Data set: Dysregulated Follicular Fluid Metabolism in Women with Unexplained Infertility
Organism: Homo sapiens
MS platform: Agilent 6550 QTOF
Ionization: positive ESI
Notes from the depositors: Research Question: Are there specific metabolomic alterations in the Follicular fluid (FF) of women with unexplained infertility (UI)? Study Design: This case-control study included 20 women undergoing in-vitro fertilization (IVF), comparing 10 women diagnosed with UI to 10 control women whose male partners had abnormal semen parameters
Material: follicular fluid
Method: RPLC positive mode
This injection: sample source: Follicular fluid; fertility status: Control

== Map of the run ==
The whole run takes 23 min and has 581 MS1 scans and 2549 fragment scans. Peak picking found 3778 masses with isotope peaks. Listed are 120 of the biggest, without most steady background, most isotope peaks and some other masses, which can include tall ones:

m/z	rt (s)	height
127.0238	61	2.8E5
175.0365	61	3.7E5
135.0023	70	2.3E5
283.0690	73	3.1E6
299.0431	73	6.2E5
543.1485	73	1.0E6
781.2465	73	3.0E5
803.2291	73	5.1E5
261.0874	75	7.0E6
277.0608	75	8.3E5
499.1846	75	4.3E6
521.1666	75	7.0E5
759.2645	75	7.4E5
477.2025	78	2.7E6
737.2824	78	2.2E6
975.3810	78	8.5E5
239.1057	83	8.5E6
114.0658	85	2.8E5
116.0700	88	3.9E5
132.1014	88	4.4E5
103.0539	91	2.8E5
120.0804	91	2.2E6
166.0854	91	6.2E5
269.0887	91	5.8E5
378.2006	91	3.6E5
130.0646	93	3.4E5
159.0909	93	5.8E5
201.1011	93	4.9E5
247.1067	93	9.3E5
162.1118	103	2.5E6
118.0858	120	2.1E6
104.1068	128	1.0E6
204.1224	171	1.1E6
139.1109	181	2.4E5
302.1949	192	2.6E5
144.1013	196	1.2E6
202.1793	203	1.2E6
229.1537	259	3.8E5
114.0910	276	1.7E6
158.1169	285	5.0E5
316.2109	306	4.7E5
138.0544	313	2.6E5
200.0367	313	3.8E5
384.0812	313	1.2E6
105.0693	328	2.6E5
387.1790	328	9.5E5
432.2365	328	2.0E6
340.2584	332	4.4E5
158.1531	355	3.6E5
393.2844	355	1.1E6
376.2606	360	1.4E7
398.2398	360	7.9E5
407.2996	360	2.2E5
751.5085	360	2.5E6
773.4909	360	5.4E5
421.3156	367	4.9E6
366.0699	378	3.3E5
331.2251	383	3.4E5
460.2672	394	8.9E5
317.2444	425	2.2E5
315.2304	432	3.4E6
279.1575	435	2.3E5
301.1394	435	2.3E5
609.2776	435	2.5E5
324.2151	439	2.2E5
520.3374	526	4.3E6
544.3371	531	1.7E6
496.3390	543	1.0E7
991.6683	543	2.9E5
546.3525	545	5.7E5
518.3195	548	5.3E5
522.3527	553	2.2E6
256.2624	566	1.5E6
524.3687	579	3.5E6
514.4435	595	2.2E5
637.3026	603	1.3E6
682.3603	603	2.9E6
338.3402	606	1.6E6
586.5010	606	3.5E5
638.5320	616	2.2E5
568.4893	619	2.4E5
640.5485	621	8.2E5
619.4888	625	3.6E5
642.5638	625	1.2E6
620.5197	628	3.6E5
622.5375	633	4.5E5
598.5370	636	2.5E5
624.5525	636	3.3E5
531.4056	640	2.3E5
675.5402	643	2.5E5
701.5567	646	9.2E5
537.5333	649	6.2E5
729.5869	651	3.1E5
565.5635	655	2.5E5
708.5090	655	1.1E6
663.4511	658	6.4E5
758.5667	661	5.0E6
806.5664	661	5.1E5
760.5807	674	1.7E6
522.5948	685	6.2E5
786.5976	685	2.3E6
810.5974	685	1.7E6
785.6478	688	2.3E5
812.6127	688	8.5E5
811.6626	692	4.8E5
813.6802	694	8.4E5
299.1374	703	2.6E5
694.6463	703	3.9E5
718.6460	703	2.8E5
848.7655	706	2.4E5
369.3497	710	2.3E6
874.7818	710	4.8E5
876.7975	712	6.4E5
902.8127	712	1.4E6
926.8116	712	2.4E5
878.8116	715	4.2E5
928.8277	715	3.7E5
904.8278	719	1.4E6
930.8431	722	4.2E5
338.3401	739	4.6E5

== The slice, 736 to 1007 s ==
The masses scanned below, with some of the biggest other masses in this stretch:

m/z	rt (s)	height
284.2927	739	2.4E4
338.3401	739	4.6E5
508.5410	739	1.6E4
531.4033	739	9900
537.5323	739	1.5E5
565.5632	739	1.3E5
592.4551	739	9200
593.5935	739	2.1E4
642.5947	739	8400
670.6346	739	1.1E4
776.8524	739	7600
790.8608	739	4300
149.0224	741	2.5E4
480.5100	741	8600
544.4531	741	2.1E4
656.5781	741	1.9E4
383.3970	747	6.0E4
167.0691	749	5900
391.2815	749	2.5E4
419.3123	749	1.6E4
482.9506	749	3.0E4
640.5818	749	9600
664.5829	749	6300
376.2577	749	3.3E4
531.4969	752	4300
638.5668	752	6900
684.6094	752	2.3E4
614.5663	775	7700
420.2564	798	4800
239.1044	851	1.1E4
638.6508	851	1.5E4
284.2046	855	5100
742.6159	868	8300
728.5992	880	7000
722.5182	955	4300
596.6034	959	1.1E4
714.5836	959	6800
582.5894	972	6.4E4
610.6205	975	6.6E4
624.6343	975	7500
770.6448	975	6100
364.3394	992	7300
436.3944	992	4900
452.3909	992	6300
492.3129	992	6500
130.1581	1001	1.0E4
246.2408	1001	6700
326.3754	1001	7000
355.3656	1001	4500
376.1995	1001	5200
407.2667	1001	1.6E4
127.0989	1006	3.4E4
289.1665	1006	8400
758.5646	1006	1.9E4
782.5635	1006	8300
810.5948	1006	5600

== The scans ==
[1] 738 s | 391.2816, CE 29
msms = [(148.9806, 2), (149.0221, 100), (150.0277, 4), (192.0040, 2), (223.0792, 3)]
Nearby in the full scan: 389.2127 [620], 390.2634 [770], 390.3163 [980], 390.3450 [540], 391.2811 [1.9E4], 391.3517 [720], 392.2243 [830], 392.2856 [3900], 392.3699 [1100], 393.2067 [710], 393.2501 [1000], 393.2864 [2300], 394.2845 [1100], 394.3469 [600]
Likely Diisooctyl phthalate, CC(C)CCCCCOC(=O)c1ccccc1C(=O)OCCCCCC(C)C or a close isomer (C24H38O4, [M+H]+). Estimated probability 0.88.
Peaks: 149.0221 C8H5O3+

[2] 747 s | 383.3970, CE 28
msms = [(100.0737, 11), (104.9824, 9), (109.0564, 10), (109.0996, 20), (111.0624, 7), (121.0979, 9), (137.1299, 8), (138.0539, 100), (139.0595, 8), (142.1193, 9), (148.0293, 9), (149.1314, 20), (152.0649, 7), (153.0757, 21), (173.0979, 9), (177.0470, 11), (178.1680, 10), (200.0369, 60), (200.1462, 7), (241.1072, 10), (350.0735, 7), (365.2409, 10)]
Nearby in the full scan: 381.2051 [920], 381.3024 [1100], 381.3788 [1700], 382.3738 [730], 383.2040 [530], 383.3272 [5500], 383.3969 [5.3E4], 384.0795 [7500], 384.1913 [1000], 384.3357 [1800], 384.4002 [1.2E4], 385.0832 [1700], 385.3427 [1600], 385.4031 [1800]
Low-mass fragments fit 153.0757 C6H9N4O+, 149.1314 C11H17+, 138.0539 C7H8NO2+. No confident formula. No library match.

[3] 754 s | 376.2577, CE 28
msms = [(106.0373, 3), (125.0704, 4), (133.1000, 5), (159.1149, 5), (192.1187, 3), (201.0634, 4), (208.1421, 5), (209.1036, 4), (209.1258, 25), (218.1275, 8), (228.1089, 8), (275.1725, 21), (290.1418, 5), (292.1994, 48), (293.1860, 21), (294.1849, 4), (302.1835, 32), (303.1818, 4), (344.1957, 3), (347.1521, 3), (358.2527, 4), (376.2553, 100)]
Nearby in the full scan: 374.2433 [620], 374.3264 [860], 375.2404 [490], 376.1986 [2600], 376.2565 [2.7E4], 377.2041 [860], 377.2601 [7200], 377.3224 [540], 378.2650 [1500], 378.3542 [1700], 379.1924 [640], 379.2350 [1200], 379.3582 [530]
Tentatively CC(C)(C)C(=O)Nc1cc(NC(=O)C(C)(C)C)cc(NC(=O)C(C)(C)C)c1 or a related isomer (C21H33N3O3, [M+H]+). Estimated probability 0.52.
Ranked candidates for C21H33N3O3 [M+H]+: 0.37 CC(C)(C)C(=O)Nc1cc(NC(=O)C(C)(C)C)cc(NC(=O)C(C)(C)C)c1; 0.04 N-[3,5-bis(2-methylbutanoylamino)phenyl]-2-methylbutanamide, CCC(C)C(=O)Nc1cc(NC(=O)C(C)CC)cc(NC(=O)C(C)CC)c1; 0.59 none of these
Peaks: 125.0704 C6H9N2O+; 133.1000 C10H13+; 159.1149 C12H15+; 201.0634 C11H9N2O2+; 208.1421 C11H18N3O+; 209.1258 C11H17N2O2+; 218.1275 C12H16N3O+; 275.1725 C16H23N2O2+; 292.1994 C16H26N3O2+; 293.1860 C19H23N3+•; 302.1835 C17H24N3O2+; 376.2553 C21H34N3O3+ precursor

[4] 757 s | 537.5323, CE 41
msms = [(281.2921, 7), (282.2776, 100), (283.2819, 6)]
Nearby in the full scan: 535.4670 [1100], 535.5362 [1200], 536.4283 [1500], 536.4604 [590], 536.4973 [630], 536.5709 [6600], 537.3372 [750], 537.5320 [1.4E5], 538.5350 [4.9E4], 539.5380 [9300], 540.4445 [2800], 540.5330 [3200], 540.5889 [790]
Tentatively N-[2-(hexadecanoylamino)ethyl]hexadecanamide, CCCCCCCCCCCCCCCC(=O)NCCNC(=O)CCCCCCCCCCCCCCC or a related isomer (C34H68N2O2, [M+H]+). Estimated probability 0.67. Likely class: Fatty Acyls.
Peaks: 281.2921 C18H37N2+; 282.2776 C18H36NO+

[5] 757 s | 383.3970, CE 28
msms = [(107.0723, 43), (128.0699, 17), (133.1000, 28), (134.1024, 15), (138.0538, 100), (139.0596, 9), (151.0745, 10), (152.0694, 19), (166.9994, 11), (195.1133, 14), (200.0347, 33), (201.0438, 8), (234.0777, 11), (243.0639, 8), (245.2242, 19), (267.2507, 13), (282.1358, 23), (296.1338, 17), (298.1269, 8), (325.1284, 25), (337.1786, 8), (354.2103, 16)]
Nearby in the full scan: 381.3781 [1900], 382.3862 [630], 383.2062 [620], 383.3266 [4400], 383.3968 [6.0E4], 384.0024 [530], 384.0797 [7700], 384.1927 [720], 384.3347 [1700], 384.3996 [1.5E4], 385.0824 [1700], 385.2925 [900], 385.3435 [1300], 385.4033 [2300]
Low-mass fragments fit 152.0694 C8H10NO2+, 151.0745 C9H11O2+, 138.0538 C7H8NO2+, 133.1000 C10H13+, 128.0699 C6H10NO2+. No confident formula. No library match.

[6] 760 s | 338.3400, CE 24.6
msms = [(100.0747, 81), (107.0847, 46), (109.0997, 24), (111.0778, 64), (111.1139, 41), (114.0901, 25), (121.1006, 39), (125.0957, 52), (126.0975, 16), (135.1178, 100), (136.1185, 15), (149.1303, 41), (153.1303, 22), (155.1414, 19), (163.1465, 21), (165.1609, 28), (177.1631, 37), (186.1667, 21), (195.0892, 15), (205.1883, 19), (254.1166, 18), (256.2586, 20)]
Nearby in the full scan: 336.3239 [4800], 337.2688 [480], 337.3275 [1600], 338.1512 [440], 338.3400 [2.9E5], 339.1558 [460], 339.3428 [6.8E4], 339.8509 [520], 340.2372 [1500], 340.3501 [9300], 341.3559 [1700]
The ion is C22H44NO+. This scan alone may not settle the call.

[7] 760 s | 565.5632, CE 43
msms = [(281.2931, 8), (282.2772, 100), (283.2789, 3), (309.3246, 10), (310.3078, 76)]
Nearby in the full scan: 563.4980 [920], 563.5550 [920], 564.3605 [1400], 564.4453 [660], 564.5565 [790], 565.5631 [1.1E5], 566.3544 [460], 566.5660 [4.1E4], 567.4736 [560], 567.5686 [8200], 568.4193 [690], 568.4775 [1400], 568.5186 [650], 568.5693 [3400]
Likely N-[2-(hexadecanoylamino)ethyl]octadecanamide, CCCCCCCCCCCCCCCCCC(=O)NCCNC(=O)CCCCCCCCCCCCCCC or a close isomer (C36H72N2O2, [M+H]+). Estimated probability 0.73. Likely class: Fatty Acyls.
Peaks: 281.2931 C18H37N2+; 282.2772 C18H36NO+; 309.3246 C20H41N2+; 310.3078 C20H40NO+

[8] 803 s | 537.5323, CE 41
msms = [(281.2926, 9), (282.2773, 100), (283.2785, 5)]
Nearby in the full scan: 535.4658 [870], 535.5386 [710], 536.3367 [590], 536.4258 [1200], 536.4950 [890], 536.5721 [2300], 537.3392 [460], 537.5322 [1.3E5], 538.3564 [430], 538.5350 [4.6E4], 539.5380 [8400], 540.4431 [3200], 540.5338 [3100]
Tentatively N-[2-(hexadecanoylamino)ethyl]hexadecanamide, CCCCCCCCCCCCCCCC(=O)NCCNC(=O)CCCCCCCCCCCCCCC or a related isomer (C34H68N2O2, [M+H]+). Estimated probability 0.67.
Peaks: 281.2926 C18H37N2+; 282.2773 C18H36NO+

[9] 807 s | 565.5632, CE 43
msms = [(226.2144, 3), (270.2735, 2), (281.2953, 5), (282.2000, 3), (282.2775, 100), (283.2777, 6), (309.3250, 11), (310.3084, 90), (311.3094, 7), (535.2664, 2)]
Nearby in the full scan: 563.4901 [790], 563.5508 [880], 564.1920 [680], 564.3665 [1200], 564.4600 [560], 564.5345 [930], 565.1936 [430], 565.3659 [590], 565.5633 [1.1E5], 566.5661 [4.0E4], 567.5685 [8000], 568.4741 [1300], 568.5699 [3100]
Likely N-[2-(hexadecanoylamino)ethyl]octadecanamide, CCCCCCCCCCCCCCCCCC(=O)NCCNC(=O)CCCCCCCCCCCCCCC or a close isomer (C36H72N2O2, [M+H]+). Estimated probability 0.72.
Peaks: 282.2775 C18H36NO+; 310.3084 C20H40NO+

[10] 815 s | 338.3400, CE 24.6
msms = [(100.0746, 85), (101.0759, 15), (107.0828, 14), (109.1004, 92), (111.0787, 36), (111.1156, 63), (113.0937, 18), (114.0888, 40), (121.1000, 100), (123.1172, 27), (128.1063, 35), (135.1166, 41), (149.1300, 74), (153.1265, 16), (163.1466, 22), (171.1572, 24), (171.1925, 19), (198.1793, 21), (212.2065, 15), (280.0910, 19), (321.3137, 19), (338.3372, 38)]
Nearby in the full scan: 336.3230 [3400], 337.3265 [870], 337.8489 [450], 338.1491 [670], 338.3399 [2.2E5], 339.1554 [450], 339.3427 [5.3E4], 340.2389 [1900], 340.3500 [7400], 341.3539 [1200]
A weak lead: FA 22:1 amide, C22H43NO, [M+H]+. Estimated probability 0.51.
Peaks: 100.0746 C5H10NO+; 109.1004 C8H13+; 111.0787 C7H11O+; 111.1156 C8H15+; 121.1000 C9H13+; 128.1063 C7H14NO+; 135.1166 C10H15+; 153.1265 C10H17O+; 163.1466 C12H19+; 338.3372 C22H44NO+ precursor

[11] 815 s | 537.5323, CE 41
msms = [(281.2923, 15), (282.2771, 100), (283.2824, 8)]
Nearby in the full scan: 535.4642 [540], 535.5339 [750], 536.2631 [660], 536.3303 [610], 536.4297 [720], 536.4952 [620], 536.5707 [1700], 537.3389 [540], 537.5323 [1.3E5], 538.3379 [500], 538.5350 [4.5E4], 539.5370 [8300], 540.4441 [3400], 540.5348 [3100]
Tentatively N-[2-(hexadecanoylamino)ethyl]hexadecanamide, CCCCCCCCCCCCCCCC(=O)NCCNC(=O)CCCCCCCCCCCCCCC or a related isomer (C34H68N2O2, [M+H]+). Estimated probability 0.66. Likely class: Fatty Acyls.
Peaks: 281.2923 C18H37N2+; 282.2771 C18H36NO+

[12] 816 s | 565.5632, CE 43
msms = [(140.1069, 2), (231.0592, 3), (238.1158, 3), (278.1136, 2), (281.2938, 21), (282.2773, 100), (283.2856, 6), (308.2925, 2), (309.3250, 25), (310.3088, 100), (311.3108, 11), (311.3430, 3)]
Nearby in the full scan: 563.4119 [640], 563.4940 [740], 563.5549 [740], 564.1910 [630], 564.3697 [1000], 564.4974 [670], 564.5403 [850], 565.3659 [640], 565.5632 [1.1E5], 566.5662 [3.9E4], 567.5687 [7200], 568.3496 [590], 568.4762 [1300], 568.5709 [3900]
Likely N-[2-(hexadecanoylamino)ethyl]octadecanamide, CCCCCCCCCCCCCCCCCC(=O)NCCNC(=O)CCCCCCCCCCCCCCC or a close isomer (C36H72N2O2, [M+H]+). Estimated probability 0.73.
Peaks: 281.2938 C18H37N2+; 282.2773 C18H36NO+; 310.3088 C20H40NO+

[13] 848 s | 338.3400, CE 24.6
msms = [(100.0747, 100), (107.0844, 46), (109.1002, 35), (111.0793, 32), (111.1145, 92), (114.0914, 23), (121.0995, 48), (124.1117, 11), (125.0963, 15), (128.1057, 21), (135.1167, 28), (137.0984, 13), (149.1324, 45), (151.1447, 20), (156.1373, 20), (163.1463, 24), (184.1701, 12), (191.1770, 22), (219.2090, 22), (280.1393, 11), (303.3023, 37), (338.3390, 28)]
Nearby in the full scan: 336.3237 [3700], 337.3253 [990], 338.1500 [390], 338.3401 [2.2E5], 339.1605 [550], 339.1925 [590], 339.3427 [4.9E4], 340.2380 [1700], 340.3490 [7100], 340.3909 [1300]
A weak lead: FA 22:1 amide, C22H43NO, [M+H]+. Estimated probability 0.51.
Peaks: 100.0747 C5H10NO+; 107.0844 C8H11+; 109.1002 C8H13+; 111.0793 C7H11O+; 114.0914 C6H12NO+; 121.0995 C9H13+; 124.1117 C8H14N+; 128.1057 C7H14NO+; 135.1167 C10H15+; 156.1373 C9H18NO+; 163.1463 C12H19+; 303.3023 C22H39+; 338.3390 C22H44NO+ precursor

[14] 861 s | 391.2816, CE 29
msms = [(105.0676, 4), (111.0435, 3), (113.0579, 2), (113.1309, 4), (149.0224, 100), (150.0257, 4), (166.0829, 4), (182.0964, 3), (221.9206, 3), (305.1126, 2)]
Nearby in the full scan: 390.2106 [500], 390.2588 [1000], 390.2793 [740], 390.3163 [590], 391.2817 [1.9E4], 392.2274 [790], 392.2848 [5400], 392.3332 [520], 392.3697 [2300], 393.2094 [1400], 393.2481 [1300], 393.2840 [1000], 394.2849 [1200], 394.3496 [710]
Likely Dioctyl Phthalate, CCCCCCCCOC(=O)c1ccccc1C(=O)OCCCCCCCC or a close isomer (C24H38O4, [M+H]+). Estimated probability 0.83.
Peaks: 149.0224 C8H5O3+

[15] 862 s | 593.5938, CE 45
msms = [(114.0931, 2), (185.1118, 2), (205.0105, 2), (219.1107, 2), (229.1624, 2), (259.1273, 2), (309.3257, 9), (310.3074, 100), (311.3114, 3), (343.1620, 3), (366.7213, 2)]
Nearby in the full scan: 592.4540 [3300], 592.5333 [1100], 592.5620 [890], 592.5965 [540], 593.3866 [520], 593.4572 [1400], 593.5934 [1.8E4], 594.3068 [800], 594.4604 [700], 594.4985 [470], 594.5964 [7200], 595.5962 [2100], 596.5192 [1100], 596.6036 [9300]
Likely CCCCCCCCCCCCCCCCCC(=O)NCCNC(=O)CCCCCCCCCCCCCCCCC or a close isomer (C38H76N2O2, [M+H]+). Estimated probability 0.70. Likely class: Fatty Acyls. This scan alone may not settle the call.
Peaks: 310.3074 C20H40NO+

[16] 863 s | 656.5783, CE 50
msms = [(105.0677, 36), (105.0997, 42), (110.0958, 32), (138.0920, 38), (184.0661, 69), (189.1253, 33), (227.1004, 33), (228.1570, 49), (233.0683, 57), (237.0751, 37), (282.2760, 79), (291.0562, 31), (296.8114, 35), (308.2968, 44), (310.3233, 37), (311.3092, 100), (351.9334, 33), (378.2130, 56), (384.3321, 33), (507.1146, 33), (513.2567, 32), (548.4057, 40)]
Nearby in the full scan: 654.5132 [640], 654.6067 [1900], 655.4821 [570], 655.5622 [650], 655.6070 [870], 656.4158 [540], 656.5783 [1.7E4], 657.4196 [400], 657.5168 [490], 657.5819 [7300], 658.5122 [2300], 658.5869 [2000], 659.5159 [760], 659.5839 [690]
Low-mass fragments fit 110.0958 C7H12N+. No confident formula. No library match.

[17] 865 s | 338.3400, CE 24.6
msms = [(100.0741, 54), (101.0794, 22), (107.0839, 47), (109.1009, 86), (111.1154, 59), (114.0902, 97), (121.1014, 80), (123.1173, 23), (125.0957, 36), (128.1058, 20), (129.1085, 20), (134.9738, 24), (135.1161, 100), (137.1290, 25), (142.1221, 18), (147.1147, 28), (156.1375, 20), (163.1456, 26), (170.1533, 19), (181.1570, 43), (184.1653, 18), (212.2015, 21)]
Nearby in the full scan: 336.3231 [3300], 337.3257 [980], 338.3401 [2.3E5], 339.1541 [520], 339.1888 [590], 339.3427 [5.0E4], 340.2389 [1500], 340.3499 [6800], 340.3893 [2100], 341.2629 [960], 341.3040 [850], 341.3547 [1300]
A weak lead: FA 22:1 amide, C22H43NO, [M+H]+. Estimated probability 0.51.
Peaks: 100.0741 C5H10NO+; 107.0839 C8H11+; 109.1009 C8H13+; 111.1154 C8H15+; 114.0902 C6H12NO+; 125.0957 C8H13O+; 128.1058 C7H14NO+; 135.1161 C10H15+; 142.1221 C8H16NO+; 147.1147 C11H15+; 156.1375 C9H18NO+; 170.1533 C10H20NO+; 181.1570 C12H21O+

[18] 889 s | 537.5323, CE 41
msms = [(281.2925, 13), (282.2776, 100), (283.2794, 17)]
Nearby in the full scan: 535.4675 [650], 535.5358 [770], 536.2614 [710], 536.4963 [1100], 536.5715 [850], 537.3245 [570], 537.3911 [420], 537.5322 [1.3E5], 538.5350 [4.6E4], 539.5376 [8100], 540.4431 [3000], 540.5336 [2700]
Tentatively N-[2-(hexadecanoylamino)ethyl]hexadecanamide, CCCCCCCCCCCCCCCC(=O)NCCNC(=O)CCCCCCCCCCCCCCC or a related isomer (C34H68N2O2, [M+H]+). Estimated probability 0.67. Likely class: Fatty Acyls.
Peaks: 281.2925 C18H37N2+; 282.2776 C18H36NO+

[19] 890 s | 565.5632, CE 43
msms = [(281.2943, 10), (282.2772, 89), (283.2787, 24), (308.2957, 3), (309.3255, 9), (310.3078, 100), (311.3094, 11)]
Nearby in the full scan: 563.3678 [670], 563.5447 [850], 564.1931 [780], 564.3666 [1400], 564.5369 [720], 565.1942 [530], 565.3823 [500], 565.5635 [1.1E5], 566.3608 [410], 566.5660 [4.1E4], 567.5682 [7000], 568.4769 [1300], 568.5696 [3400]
Best ion formula, uncertain: C36H73N2O2+. This spectrum alone may not be enough to confirm it. Estimated probability 0.83.
Ranked candidates for C36H72N2O2 [M+H]+: 0.11 N-[2-(hexadecanoylamino)ethyl]octadecanamide, CCCCCCCCCCCCCCCCCC(=O)NCCNC(=O)CCCCCCCCCCCCCCC; 0.05 CCCCCCCCCCCCCCCC(=O)NCCN(CC)C(=O)CCCCCCCCCCCCCCC (in silico); 0.84 none of these
Peaks: 282.2772 C18H36NO+; 310.3078 C20H40NO+

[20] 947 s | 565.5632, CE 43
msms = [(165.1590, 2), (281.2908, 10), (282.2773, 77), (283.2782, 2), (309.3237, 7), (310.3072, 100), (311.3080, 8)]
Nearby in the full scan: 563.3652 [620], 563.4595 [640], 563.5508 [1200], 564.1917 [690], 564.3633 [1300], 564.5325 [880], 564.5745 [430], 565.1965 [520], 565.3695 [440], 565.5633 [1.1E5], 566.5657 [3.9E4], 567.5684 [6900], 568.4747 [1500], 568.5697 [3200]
Likely N-[2-(hexadecanoylamino)ethyl]octadecanamide, CCCCCCCCCCCCCCCCCC(=O)NCCNC(=O)CCCCCCCCCCCCCCC or a close isomer (C36H72N2O2, [M+H]+). Estimated probability 0.73.
Peaks: 282.2773 C18H36NO+; 309.3237 C20H41N2+; 310.3072 C20H40NO+

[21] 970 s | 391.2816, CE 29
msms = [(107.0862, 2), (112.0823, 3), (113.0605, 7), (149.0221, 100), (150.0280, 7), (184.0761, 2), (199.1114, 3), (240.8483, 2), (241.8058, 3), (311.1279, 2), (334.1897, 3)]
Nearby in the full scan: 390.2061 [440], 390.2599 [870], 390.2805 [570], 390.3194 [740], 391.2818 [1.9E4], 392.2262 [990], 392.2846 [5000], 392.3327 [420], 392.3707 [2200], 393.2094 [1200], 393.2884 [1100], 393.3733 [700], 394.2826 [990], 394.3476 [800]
Likely Dioctyl Phthalate, CCCCCCCCOC(=O)c1ccccc1C(=O)OCCCCCCCC or a close isomer (C24H38O4, [M+H]+). Estimated probability 0.84.
Ranked candidates for C24H38O4 [M+H]+: 0.05 Dioctyl Phthalate, CCCCCCCCOC(=O)c1ccccc1C(=O)OCCCCCCCC; 0.05 Diisooctyl phthalate, CC(C)CCCCCOC(=O)c1ccccc1C(=O)OCCCCCC(C)C; 0.04 Di-n-2-propylpentylphthalate, CCCC(CCC)COC(=O)c1ccccc1C(=O)OCC(CCC)CCC; 0.86 none of these
Peaks: 149.0221 C8H5O3+

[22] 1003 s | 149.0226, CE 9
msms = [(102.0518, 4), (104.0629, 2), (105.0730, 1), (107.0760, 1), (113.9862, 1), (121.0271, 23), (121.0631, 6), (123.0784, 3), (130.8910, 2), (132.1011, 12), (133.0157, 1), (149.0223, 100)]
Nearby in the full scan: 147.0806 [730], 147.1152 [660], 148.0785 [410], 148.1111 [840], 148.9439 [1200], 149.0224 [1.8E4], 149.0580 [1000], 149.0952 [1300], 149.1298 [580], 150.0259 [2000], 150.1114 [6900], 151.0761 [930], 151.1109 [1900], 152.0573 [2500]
The ion is C8H5O3+. This scan alone may not settle the call.

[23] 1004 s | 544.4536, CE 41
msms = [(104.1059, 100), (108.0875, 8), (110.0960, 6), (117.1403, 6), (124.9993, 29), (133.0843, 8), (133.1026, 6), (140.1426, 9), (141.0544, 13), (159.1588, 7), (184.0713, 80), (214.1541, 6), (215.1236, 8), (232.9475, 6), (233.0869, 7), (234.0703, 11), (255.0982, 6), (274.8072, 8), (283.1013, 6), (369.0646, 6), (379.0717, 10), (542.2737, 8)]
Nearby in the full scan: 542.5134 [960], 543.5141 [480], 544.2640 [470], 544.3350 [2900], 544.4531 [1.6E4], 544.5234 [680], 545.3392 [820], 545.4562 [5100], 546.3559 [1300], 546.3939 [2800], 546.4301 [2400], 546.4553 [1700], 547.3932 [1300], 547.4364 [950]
Low-mass fragments fit 159.1588 C7H19N4+, 140.1426 C9H18N+, 110.0960 C7H12N+, 104.1059 C5H14NO+. No confident formula. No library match.

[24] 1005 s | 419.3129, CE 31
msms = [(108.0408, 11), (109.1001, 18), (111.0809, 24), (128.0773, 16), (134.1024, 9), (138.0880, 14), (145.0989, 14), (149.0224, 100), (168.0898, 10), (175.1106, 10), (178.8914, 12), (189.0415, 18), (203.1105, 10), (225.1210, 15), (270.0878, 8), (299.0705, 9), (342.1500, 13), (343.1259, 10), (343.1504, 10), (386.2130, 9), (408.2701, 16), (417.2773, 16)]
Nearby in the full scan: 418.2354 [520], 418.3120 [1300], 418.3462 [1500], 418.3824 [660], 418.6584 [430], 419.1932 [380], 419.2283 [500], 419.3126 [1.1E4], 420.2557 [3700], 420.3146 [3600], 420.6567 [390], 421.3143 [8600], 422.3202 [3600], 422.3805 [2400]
Best ion formula, uncertain: C26H43O4+.

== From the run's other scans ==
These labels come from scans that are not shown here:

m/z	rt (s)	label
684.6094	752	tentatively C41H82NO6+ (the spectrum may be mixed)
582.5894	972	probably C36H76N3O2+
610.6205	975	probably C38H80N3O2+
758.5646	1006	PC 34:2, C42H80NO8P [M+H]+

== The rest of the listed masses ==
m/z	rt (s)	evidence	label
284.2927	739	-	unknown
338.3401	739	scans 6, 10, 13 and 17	tentatively FA 22:1 amide, C22H43NO [M+H]+, usually a lab contaminant
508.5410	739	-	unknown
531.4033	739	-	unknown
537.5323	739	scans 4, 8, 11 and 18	tentatively N-[2-(hexadecanoylamino)ethyl]hexadecanamide or an isomer, C34H68N2O2 [M+H]+, usually a lab contaminant
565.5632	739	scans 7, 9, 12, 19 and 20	likely N-[2-(hexadecanoylamino)ethyl]octadecanamide or an isomer, C36H72N2O2 [M+H]+, usually a lab contaminant
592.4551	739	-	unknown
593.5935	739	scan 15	likely CCCCCCCCCCCCCCCCCC(=O)NCCNC(=O)CCCCCCCCCCCCCCCCC or an isomer, C38H76N2O2 [M+H]+, usually a lab contaminant
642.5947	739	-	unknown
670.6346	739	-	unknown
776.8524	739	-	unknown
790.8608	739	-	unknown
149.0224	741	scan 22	probably C8H5O3+
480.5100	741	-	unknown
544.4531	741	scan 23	unknown
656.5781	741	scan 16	unknown
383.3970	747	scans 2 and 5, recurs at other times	unknown (perhaps background, or a peak's tail)
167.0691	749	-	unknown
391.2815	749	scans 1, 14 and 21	likely Diisooctyl phthalate or an isomer, C24H38O4 [M+H]+, usually a lab contaminant
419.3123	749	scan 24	tentatively C26H43O4+
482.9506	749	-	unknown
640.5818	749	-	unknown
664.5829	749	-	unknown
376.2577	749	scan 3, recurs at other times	tentatively CC(C)(C)C(=O)Nc1cc(NC(=O)C(C)(C)C)cc(NC(=O)C(C)(C)C)c1 or an isomer, C21H33N3O3 [M+H]+, usually a lab contaminant (perhaps background, or a peak's tail)
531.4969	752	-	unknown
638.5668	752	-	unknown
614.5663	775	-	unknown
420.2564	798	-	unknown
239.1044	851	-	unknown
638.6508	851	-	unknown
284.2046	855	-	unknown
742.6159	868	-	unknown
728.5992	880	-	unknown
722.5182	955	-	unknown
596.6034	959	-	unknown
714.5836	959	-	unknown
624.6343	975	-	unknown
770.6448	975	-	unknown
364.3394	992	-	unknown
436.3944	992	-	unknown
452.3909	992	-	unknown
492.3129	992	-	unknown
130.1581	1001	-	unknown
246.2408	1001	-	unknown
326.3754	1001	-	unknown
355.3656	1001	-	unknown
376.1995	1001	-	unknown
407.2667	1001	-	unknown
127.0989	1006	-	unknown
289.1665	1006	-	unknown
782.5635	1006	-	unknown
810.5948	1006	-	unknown